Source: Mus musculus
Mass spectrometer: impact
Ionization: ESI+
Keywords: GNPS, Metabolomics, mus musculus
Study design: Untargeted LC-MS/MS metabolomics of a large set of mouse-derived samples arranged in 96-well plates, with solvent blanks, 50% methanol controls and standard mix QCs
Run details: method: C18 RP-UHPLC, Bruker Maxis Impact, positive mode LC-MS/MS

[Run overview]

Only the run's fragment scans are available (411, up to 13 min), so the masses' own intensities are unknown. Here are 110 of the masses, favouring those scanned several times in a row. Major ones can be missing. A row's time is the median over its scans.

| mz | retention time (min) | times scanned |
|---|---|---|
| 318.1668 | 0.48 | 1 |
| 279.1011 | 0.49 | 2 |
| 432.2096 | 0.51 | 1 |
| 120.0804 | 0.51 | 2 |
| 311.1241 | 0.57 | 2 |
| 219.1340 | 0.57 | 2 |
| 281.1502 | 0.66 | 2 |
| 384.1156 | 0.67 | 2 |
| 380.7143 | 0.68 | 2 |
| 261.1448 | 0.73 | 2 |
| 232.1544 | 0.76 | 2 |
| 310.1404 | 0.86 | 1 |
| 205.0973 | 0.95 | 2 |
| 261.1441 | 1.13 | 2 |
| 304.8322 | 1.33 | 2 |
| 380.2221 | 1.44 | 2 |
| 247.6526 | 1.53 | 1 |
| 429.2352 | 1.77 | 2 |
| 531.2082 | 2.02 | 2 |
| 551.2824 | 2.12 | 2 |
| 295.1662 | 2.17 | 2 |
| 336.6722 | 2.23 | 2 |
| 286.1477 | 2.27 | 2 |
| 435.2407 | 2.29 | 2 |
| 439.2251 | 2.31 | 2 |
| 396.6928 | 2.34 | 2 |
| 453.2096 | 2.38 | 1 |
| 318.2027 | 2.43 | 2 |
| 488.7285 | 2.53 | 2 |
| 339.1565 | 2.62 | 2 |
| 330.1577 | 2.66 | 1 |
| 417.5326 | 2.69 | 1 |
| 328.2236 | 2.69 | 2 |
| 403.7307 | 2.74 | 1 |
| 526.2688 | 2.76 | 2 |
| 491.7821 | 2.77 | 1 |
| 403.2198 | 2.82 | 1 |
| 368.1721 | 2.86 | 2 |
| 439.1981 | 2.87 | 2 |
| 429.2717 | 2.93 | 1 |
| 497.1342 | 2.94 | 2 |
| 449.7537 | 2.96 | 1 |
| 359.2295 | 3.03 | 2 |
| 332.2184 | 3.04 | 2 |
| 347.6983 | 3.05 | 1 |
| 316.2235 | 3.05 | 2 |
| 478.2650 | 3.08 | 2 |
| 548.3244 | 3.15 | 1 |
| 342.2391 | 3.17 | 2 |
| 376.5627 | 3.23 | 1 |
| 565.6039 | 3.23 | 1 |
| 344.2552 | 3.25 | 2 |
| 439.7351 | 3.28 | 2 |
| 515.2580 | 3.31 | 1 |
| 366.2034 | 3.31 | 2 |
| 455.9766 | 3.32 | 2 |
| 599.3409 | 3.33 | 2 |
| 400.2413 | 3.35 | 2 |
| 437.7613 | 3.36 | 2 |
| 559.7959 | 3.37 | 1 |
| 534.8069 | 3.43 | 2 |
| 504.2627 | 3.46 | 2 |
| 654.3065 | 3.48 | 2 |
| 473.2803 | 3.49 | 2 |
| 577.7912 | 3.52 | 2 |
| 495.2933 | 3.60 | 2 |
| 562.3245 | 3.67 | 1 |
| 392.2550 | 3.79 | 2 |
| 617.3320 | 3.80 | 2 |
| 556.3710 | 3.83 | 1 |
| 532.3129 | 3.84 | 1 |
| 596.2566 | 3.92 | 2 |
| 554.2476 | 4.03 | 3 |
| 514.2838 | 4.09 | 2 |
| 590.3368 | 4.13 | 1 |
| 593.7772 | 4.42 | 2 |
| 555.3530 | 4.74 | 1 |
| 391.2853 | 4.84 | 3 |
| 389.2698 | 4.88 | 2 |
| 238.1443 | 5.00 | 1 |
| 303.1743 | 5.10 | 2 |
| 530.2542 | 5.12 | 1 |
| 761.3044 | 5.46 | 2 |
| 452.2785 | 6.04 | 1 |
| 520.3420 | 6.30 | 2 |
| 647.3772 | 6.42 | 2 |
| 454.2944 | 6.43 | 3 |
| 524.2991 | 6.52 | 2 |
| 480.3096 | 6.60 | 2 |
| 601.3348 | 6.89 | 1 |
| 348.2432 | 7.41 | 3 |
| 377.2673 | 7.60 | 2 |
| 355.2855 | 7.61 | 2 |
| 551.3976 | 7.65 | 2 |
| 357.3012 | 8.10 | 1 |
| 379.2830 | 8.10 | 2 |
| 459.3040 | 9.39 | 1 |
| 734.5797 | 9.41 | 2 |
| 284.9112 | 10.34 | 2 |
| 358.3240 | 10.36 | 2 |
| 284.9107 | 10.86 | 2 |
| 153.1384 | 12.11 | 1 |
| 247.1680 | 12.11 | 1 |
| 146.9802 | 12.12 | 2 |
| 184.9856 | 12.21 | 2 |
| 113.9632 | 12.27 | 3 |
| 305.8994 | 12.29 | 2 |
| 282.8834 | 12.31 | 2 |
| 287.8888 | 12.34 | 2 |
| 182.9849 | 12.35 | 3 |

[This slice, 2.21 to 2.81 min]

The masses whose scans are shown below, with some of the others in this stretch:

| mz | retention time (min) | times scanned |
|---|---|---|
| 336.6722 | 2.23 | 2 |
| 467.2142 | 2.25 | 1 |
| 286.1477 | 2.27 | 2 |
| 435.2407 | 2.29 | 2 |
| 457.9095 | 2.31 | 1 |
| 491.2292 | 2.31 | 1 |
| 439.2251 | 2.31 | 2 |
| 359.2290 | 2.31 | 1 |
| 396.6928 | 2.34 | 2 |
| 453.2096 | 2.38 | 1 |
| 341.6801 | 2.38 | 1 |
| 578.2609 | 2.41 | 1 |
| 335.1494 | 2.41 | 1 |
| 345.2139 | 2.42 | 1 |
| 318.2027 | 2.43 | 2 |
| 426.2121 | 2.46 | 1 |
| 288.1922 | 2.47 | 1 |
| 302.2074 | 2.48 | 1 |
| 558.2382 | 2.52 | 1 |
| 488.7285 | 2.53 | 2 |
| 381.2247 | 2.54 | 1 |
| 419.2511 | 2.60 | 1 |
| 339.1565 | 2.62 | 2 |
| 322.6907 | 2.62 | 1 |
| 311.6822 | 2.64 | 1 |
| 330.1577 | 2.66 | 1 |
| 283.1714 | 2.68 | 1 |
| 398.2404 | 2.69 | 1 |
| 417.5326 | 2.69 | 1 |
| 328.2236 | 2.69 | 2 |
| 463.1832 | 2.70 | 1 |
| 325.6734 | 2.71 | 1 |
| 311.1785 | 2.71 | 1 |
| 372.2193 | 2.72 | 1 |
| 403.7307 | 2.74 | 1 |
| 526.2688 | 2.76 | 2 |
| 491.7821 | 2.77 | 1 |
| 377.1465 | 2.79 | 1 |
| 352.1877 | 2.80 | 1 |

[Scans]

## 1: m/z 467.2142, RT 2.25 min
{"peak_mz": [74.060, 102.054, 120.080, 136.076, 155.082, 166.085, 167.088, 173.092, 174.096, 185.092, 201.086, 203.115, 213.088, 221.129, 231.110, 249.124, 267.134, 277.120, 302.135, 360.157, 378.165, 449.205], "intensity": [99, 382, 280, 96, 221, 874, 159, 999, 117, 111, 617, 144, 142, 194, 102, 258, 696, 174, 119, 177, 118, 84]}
Ion C21H31N4O8+, likely [M+H]+ of C21H30N4O8; structure open. Confidence 1.00. Class: Polypeptides.
Ranked candidates for C21H30N4O8 [M+H]+:
0.22 CC(N)C(=O)NC(CCC(=O)O)C(=O)NC(C(=O)NC(Cc1ccccc1)C(=O)O)C(C)O
0.78 something else
Peak assignments:
378.165 C18H24N3O6+ (loss of C3H7NO2)
302.135 C12H20N3O6+
267.134 C13H19N2O4+
249.124 C13H17N2O3+
221.129 C12H17N2O2+
201.086 C8H13N2O4+
185.092 C8H13N2O3+
173.092 C7H13N2O3+
166.085 C9H12NO2+
155.082 C7H11N2O2+
136.076 C8H10NO+
102.054 C4H8NO2+
74.060 C3H8NO+

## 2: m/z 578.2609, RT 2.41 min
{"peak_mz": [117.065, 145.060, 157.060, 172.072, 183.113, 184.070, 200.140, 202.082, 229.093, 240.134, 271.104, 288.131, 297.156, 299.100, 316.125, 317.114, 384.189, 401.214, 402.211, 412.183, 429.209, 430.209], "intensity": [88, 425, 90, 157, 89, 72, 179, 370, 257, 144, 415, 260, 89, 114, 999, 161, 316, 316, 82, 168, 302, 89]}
Ion C22H40N7O9S+, likely [M+H]+ of C22H39N7O9S; structure open. Confidence 0.91. Class: Polypeptides.
Peak assignments:
401.214 C16H29N6O6+
316.125 C11H18N5O6+
297.156 C13H21N4O4+
288.131 C10H18N5O5+
271.104 C10H15N4O5+
240.134 C11H18N3O3+
229.093 C8H13N4O4+
202.082 C7H12N3O4+
183.113 C9H15N2O2+
172.072 C6H10N3O3+
145.060 C5H9N2O3+
117.065 C4H9N2O2+

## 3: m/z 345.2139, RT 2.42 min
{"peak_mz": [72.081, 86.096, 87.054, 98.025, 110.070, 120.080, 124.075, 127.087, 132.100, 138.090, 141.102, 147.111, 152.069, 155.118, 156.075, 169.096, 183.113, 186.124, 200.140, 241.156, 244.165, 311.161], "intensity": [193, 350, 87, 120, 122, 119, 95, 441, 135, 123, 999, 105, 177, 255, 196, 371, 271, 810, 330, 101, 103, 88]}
Ion C15H29N4O5+, likely [M+H]+ of C15H28N4O5; structure open. Confidence 0.98.
Ranked candidates for C15H28N4O5 [M+H]+:
0.19 Asn-Val-Leu, CC(C)CC(NC(=O)C(NC(=O)C(N)CC(N)=O)C(C)C)C(=O)O
0.05 Asn-Val-Ile, CCC(C)C(NC(=O)C(NC(=O)C(N)CC(N)=O)C(C)C)C(=O)O
0.76 something else
Peak assignments:
244.165 C11H22N3O3+
186.124 C8H16N3O2+
183.113 C9H15N2O2+
169.096 C8H13N2O2+
155.118 C8H15N2O+
152.069 C6H8N4O+•
141.102 C7H13N2O+
138.090 C6H10N4+•
127.087 C6H11N2O+
124.075 C7H10NO+
110.070 C5H8N3+
86.096 C5H12N+
72.081 C4H10N+

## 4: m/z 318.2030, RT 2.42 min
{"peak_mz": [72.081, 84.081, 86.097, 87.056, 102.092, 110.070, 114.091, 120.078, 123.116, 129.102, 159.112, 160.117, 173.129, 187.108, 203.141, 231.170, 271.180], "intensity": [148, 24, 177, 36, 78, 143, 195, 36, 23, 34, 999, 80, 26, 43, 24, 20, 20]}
Ion C14H28N3O5+, likely [M+H]+ of C14H27N3O5; structure open. Confidence 0.99. Class: Carboxylic acids and derivatives.
Ranked candidates for C14H27N3O5 [M+H]+:
0.14 Ser-Val-Leu, CC(C)CC(NC(=O)C(NC(=O)C(N)CO)C(C)C)C(=O)O
0.07 Ser-Val-Ile, CCC(C)C(NC(=O)C(NC(=O)C(N)CO)C(C)C)C(=O)O
0.79 something else
Peak assignments:
187.108 C8H15N2O3+
159.112 C7H15N2O2+
114.091 C6H12NO+
110.070 C5H8N3+
102.092 C5H12NO+
86.097 C5H12N+
72.081 C4H10N+

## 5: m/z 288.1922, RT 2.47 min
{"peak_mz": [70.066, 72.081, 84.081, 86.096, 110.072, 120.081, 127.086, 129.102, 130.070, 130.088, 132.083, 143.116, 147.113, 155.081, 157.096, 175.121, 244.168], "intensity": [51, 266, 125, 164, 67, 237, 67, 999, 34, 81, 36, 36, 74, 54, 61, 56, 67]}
Ion C13H26N3O4+, likely [M+H]+ of C13H25N3O4; structure open. Confidence 0.94.
Ranked candidates for C13H25N3O4 [M+H]+:
0.07 Gly-Ile-Val, CCC(C)C(NC(=O)CN)C(=O)NC(C(=O)O)C(C)C
0.06 Gly-Val-Ile, CCC(C)C(NC(=O)C(NC(=O)CN)C(C)C)C(=O)O
0.87 something else
Peak assignments:
157.096 C7H13N2O2+
155.081 C7H11N2O2+
147.113 C6H15N2O2+
127.086 C6H11N2O+
110.072 C5H8N3+
86.096 C5H12N+
84.081 C5H10N+
72.081 C4H10N+
70.066 C4H8N+

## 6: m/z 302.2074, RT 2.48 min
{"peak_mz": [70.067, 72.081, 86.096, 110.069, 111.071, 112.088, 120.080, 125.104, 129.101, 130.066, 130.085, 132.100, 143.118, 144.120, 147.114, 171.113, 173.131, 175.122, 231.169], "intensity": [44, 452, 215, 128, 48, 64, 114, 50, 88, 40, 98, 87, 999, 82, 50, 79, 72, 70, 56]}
Ion C14H28N3O4+, likely [M+H]+ of C14H27N3O4; structure open. Confidence 0.98.
Ranked candidates for C14H27N3O4 [M+H]+:
0.19 Ala-Val-Leu, CC(C)CC(NC(=O)C(NC(=O)C(C)N)C(C)C)C(=O)O
0.11 Ala-Val-Ile, CCC(C)C(NC(=O)C(NC(=O)C(C)N)C(C)C)C(=O)O
0.70 something else
Peak assignments:
231.169 C11H23N2O3+ (loss of C3H5NO)
171.113 C8H15N2O2+
143.118 C7H15N2O+
130.066 C9H8N+
86.096 C5H12N+
72.081 C4H10N+

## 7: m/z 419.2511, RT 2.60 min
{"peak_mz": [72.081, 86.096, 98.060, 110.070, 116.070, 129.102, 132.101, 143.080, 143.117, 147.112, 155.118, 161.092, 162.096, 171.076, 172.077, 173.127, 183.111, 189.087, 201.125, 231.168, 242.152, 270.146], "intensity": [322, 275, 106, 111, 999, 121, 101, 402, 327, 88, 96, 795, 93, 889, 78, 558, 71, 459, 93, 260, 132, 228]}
Tentatively CC(C)CC(NC(=O)C(NC(=O)C(NC(=O)C(N)CO)C(C)O)C(C)C)C(=O)O or a related isomer (C18H34N4O7, [M+H]+). Confidence 0.51.
Ranked candidates for C18H34N4O7 [M+H]+:
0.22 CC(C)CC(NC(=O)C(NC(=O)C(NC(=O)C(N)CO)C(C)O)C(C)C)C(=O)O
0.04 CCC(C)C(NC(=O)C(NC(=O)C(NC(=O)C(N)CO)C(C)O)C(C)C)C(=O)O (in silico)
0.74 something else
Peak assignments:
189.087 C7H13N2O4+
173.127 C8H17N2O2+
171.076 C7H11N2O3+
161.092 C6H13N2O3+
155.118 C8H15N2O+
147.112 C6H15N2O2+
143.117 C7H15N2O+
143.080 C6H11N2O2+
132.101 C6H14NO2+
116.070 C5H10NO2+
110.070 C5H8N3+
98.060 C5H8NO+
86.096 C5H12N+
72.081 C4H10N+

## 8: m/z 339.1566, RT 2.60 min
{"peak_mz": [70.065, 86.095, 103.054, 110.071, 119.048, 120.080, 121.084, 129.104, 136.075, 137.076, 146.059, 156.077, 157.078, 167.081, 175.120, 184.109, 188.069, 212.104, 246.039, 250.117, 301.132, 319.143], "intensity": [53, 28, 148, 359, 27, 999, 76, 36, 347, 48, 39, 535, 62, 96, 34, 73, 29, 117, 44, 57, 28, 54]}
Neutral losses: C8H13NO5 to 136.075. By mass alone: 167.081 C8H11N2O2+, 136.075 C8H10NO+, 103.054 C8H7+, 70.065 C4H8N+.

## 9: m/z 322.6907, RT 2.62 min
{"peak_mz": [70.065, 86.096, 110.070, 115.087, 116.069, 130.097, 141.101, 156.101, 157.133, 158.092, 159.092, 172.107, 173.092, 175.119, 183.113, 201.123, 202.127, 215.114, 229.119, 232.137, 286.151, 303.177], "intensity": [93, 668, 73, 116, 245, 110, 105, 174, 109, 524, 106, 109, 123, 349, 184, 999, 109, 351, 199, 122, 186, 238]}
By mass alone: 86.096 C5H12N+, 70.065 C4H8N+.

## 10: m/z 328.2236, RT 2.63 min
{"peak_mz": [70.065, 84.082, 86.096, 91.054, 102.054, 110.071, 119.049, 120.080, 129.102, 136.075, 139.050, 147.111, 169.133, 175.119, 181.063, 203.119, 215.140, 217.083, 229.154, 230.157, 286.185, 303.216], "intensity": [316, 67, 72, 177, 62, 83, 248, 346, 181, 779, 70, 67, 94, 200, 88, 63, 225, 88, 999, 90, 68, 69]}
Ion C16H30N3O4+, likely [M+H]+ of C16H29N3O4; structure open. Confidence 0.96.
Ranked candidates for C16H29N3O4 [M+H]+:
0.15 Diprotin B, CC(C)CC(NC(=O)C1CCCN1C(=O)C(N)C(C)C)C(=O)O
0.11 CCC(C)C(NC(=O)C1CCCN1C(=O)C(N)C(C)C)C(=O)O
0.74 something else
Peak assignments:
229.154 C11H21N2O3+ (loss of C5H9NO)
169.133 C9H17N2O+
139.050 C6H7N2O2+
136.075 C8H10NO+
119.049 C8H7O+
110.071 C5H8N3+
102.054 C4H8NO2+
91.054 C7H7+
86.096 C5H12N+
70.065 C4H8N+

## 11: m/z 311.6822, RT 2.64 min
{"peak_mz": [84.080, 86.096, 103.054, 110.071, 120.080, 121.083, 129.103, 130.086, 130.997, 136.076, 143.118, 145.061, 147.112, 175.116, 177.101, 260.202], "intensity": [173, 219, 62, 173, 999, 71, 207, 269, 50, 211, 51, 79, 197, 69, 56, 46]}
By mass alone: 110.071 C5H8N3+, 103.054 C8H7+, 86.096 C5H12N+, 84.080 C5H10N+.

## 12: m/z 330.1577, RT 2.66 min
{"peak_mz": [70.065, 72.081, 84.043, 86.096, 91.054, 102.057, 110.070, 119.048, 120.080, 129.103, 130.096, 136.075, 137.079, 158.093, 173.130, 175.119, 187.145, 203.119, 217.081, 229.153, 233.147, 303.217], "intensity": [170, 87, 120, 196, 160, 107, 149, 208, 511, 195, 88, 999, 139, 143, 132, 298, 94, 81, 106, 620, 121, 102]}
By mass alone: 91.054 C7H7+, 86.096 C5H12N+, 72.081 C4H10N+, 70.065 C4H8N+.

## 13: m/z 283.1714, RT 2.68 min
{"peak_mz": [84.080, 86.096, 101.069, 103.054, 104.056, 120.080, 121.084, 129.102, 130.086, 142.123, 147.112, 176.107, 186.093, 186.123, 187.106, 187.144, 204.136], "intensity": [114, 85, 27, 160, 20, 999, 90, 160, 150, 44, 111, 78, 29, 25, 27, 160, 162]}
Unassigned.

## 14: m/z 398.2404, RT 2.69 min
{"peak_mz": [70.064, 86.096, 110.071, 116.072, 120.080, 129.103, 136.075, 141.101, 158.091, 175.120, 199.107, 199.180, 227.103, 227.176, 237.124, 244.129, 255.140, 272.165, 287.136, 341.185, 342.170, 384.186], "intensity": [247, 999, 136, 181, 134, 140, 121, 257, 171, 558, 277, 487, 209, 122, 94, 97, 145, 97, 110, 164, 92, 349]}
Ranked ion formulas (unconfirmed): C18H32N5O5+, score 0.11. By mass alone: 158.091 C6H12N3O2+, 136.075 C8H10NO+, 110.071 C5H8N3+, 86.096 C5H12N+, 70.064 C4H8N+.

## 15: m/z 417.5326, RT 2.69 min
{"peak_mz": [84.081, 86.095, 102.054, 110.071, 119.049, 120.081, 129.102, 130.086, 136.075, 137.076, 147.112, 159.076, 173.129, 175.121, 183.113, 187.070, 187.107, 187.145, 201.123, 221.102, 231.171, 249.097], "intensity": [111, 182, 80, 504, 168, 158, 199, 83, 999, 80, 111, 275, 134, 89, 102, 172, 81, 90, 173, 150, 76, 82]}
By mass alone: 173.129 C8H17N2O2+, 159.076 C6H11N2O3+, 147.112 C6H15N2O2+, 110.071 C5H8N3+, 102.054 C4H8NO2+, 84.081 C5H10N+.

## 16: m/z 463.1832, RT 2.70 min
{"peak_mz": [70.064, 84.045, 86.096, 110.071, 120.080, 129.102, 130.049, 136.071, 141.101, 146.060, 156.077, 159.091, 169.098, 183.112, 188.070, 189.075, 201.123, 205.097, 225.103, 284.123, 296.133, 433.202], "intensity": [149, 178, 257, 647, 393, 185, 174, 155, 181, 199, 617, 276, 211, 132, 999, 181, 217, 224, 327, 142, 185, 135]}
Ion C21H27N4O8+, likely [M+H]+ of C21H26N4O8; structure open. A better scan would help confirm this. Confidence 0.72.
Peak assignments:
296.133 C11H22NO8+
284.123 C12H18N3O5+
205.097 C11H13N2O2+
201.123 C9H17N2O3+
188.070 C11H10NO2+
183.112 C9H15N2O2+
169.098 C8H13N2O2+
159.091 C10H11N2+
156.077 C6H10N3O2+
146.060 C9H8NO+
136.071 C3H10N3O3+
110.071 C5H8N3+
86.096 C5H12N+
70.064 C4H8N+

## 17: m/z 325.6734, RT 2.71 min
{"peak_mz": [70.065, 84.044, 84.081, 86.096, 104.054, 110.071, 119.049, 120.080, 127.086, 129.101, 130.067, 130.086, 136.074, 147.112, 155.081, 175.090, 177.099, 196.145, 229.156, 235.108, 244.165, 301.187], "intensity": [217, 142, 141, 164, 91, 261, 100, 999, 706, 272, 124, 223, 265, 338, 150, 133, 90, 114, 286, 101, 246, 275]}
By mass alone: 110.071 C5H8N3+, 86.096 C5H12N+, 84.081 C5H10N+, 84.044 C4H6NO+, 70.065 C4H8N+.

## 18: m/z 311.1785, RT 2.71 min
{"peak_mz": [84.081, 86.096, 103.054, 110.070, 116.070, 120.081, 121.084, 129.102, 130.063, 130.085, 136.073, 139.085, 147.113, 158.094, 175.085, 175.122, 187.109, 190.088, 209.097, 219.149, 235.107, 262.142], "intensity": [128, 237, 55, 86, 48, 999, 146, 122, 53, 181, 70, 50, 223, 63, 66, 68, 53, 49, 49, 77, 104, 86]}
By mass alone: 147.113 C6H15N2O2+, 103.054 C8H7+, 86.096 C5H12N+, 84.081 C5H10N+.

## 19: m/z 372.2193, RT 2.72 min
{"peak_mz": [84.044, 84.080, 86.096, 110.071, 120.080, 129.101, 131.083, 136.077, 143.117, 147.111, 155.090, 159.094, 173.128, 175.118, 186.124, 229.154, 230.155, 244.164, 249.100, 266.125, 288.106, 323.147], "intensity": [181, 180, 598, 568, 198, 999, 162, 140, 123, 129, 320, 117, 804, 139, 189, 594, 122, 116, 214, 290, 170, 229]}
By mass alone: 110.071 C5H8N3+, 86.096 C5H12N+, 84.080 C5H10N+, 84.044 C4H6NO+.

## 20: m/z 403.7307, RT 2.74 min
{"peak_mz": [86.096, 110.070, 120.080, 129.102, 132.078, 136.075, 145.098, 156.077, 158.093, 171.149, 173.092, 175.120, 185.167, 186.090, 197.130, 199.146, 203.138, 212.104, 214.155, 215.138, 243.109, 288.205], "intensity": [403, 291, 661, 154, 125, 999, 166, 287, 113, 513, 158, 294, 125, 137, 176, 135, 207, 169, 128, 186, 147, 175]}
By mass alone: 173.092 C7H13N2O3+, 171.149 C9H19N2O+, 86.096 C5H12N+.

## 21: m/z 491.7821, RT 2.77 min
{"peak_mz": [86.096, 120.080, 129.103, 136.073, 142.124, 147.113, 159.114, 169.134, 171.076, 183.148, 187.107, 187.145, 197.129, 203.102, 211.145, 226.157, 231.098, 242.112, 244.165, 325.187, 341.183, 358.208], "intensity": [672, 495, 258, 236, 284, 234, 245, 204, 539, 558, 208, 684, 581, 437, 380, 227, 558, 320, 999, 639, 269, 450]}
By mass alone: 171.076 C7H11N2O3+, 169.134 C9H17N2O+, 147.113 C6H15N2O2+, 86.096 C5H12N+.

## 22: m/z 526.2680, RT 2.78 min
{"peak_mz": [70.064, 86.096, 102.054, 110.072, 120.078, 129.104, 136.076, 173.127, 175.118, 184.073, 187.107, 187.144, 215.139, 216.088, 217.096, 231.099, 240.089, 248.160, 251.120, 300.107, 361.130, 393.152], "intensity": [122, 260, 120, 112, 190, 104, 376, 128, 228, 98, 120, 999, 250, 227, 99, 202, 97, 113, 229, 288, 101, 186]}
By mass alone: 136.076 C8H10NO+, 102.054 C4H8NO2+, 86.096 C5H12N+.

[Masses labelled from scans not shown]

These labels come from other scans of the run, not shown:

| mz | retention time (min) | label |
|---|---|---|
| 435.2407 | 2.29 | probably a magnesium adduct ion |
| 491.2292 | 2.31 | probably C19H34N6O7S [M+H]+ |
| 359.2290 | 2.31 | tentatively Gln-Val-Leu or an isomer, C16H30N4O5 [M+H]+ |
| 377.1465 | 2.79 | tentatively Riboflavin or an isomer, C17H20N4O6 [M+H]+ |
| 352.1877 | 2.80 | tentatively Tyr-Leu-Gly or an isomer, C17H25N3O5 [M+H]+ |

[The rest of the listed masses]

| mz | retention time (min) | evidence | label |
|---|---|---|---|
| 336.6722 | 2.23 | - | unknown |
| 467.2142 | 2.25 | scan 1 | probably C21H30N4O8 [M+H]+ |
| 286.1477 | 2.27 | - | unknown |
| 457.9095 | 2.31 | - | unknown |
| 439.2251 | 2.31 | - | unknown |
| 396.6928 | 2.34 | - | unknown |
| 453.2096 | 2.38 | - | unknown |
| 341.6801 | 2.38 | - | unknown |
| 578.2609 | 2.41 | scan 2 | probably C22H39N7O9S [M+H]+ |
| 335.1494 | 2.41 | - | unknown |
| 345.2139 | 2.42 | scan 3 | probably C15H28N4O5 [M+H]+ |
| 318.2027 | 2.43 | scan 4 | probably C14H27N3O5 [M+H]+ |
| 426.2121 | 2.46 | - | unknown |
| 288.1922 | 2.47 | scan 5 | probably C13H25N3O4 [M+H]+ |
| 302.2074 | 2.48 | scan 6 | probably C14H27N3O4 [M+H]+ |
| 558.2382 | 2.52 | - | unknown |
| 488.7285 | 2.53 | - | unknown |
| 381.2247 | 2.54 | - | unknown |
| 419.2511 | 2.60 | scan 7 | tentatively CC(C)CC(NC(=O)C(NC(=O)C(NC(=O)C(N)CO)C(C)O)C(C)C)C(=O)O or an isomer, C18H34N4O7 [M+H]+ |
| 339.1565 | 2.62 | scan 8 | unknown |
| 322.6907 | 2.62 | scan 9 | unknown |
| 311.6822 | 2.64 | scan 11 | unknown |
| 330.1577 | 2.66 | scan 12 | unknown |
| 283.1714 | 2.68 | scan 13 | unknown |
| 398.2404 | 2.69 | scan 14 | unknown |
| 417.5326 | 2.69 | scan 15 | unknown |
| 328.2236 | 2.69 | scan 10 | probably C16H29N3O4 [M+H]+ |
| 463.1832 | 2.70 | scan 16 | probably C21H26N4O8 [M+H]+ |
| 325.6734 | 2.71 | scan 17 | unknown |
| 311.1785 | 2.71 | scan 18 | unknown |
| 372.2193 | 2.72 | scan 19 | unknown |
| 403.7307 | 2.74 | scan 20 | unknown |
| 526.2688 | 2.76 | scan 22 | unknown |
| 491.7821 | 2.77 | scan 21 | unknown |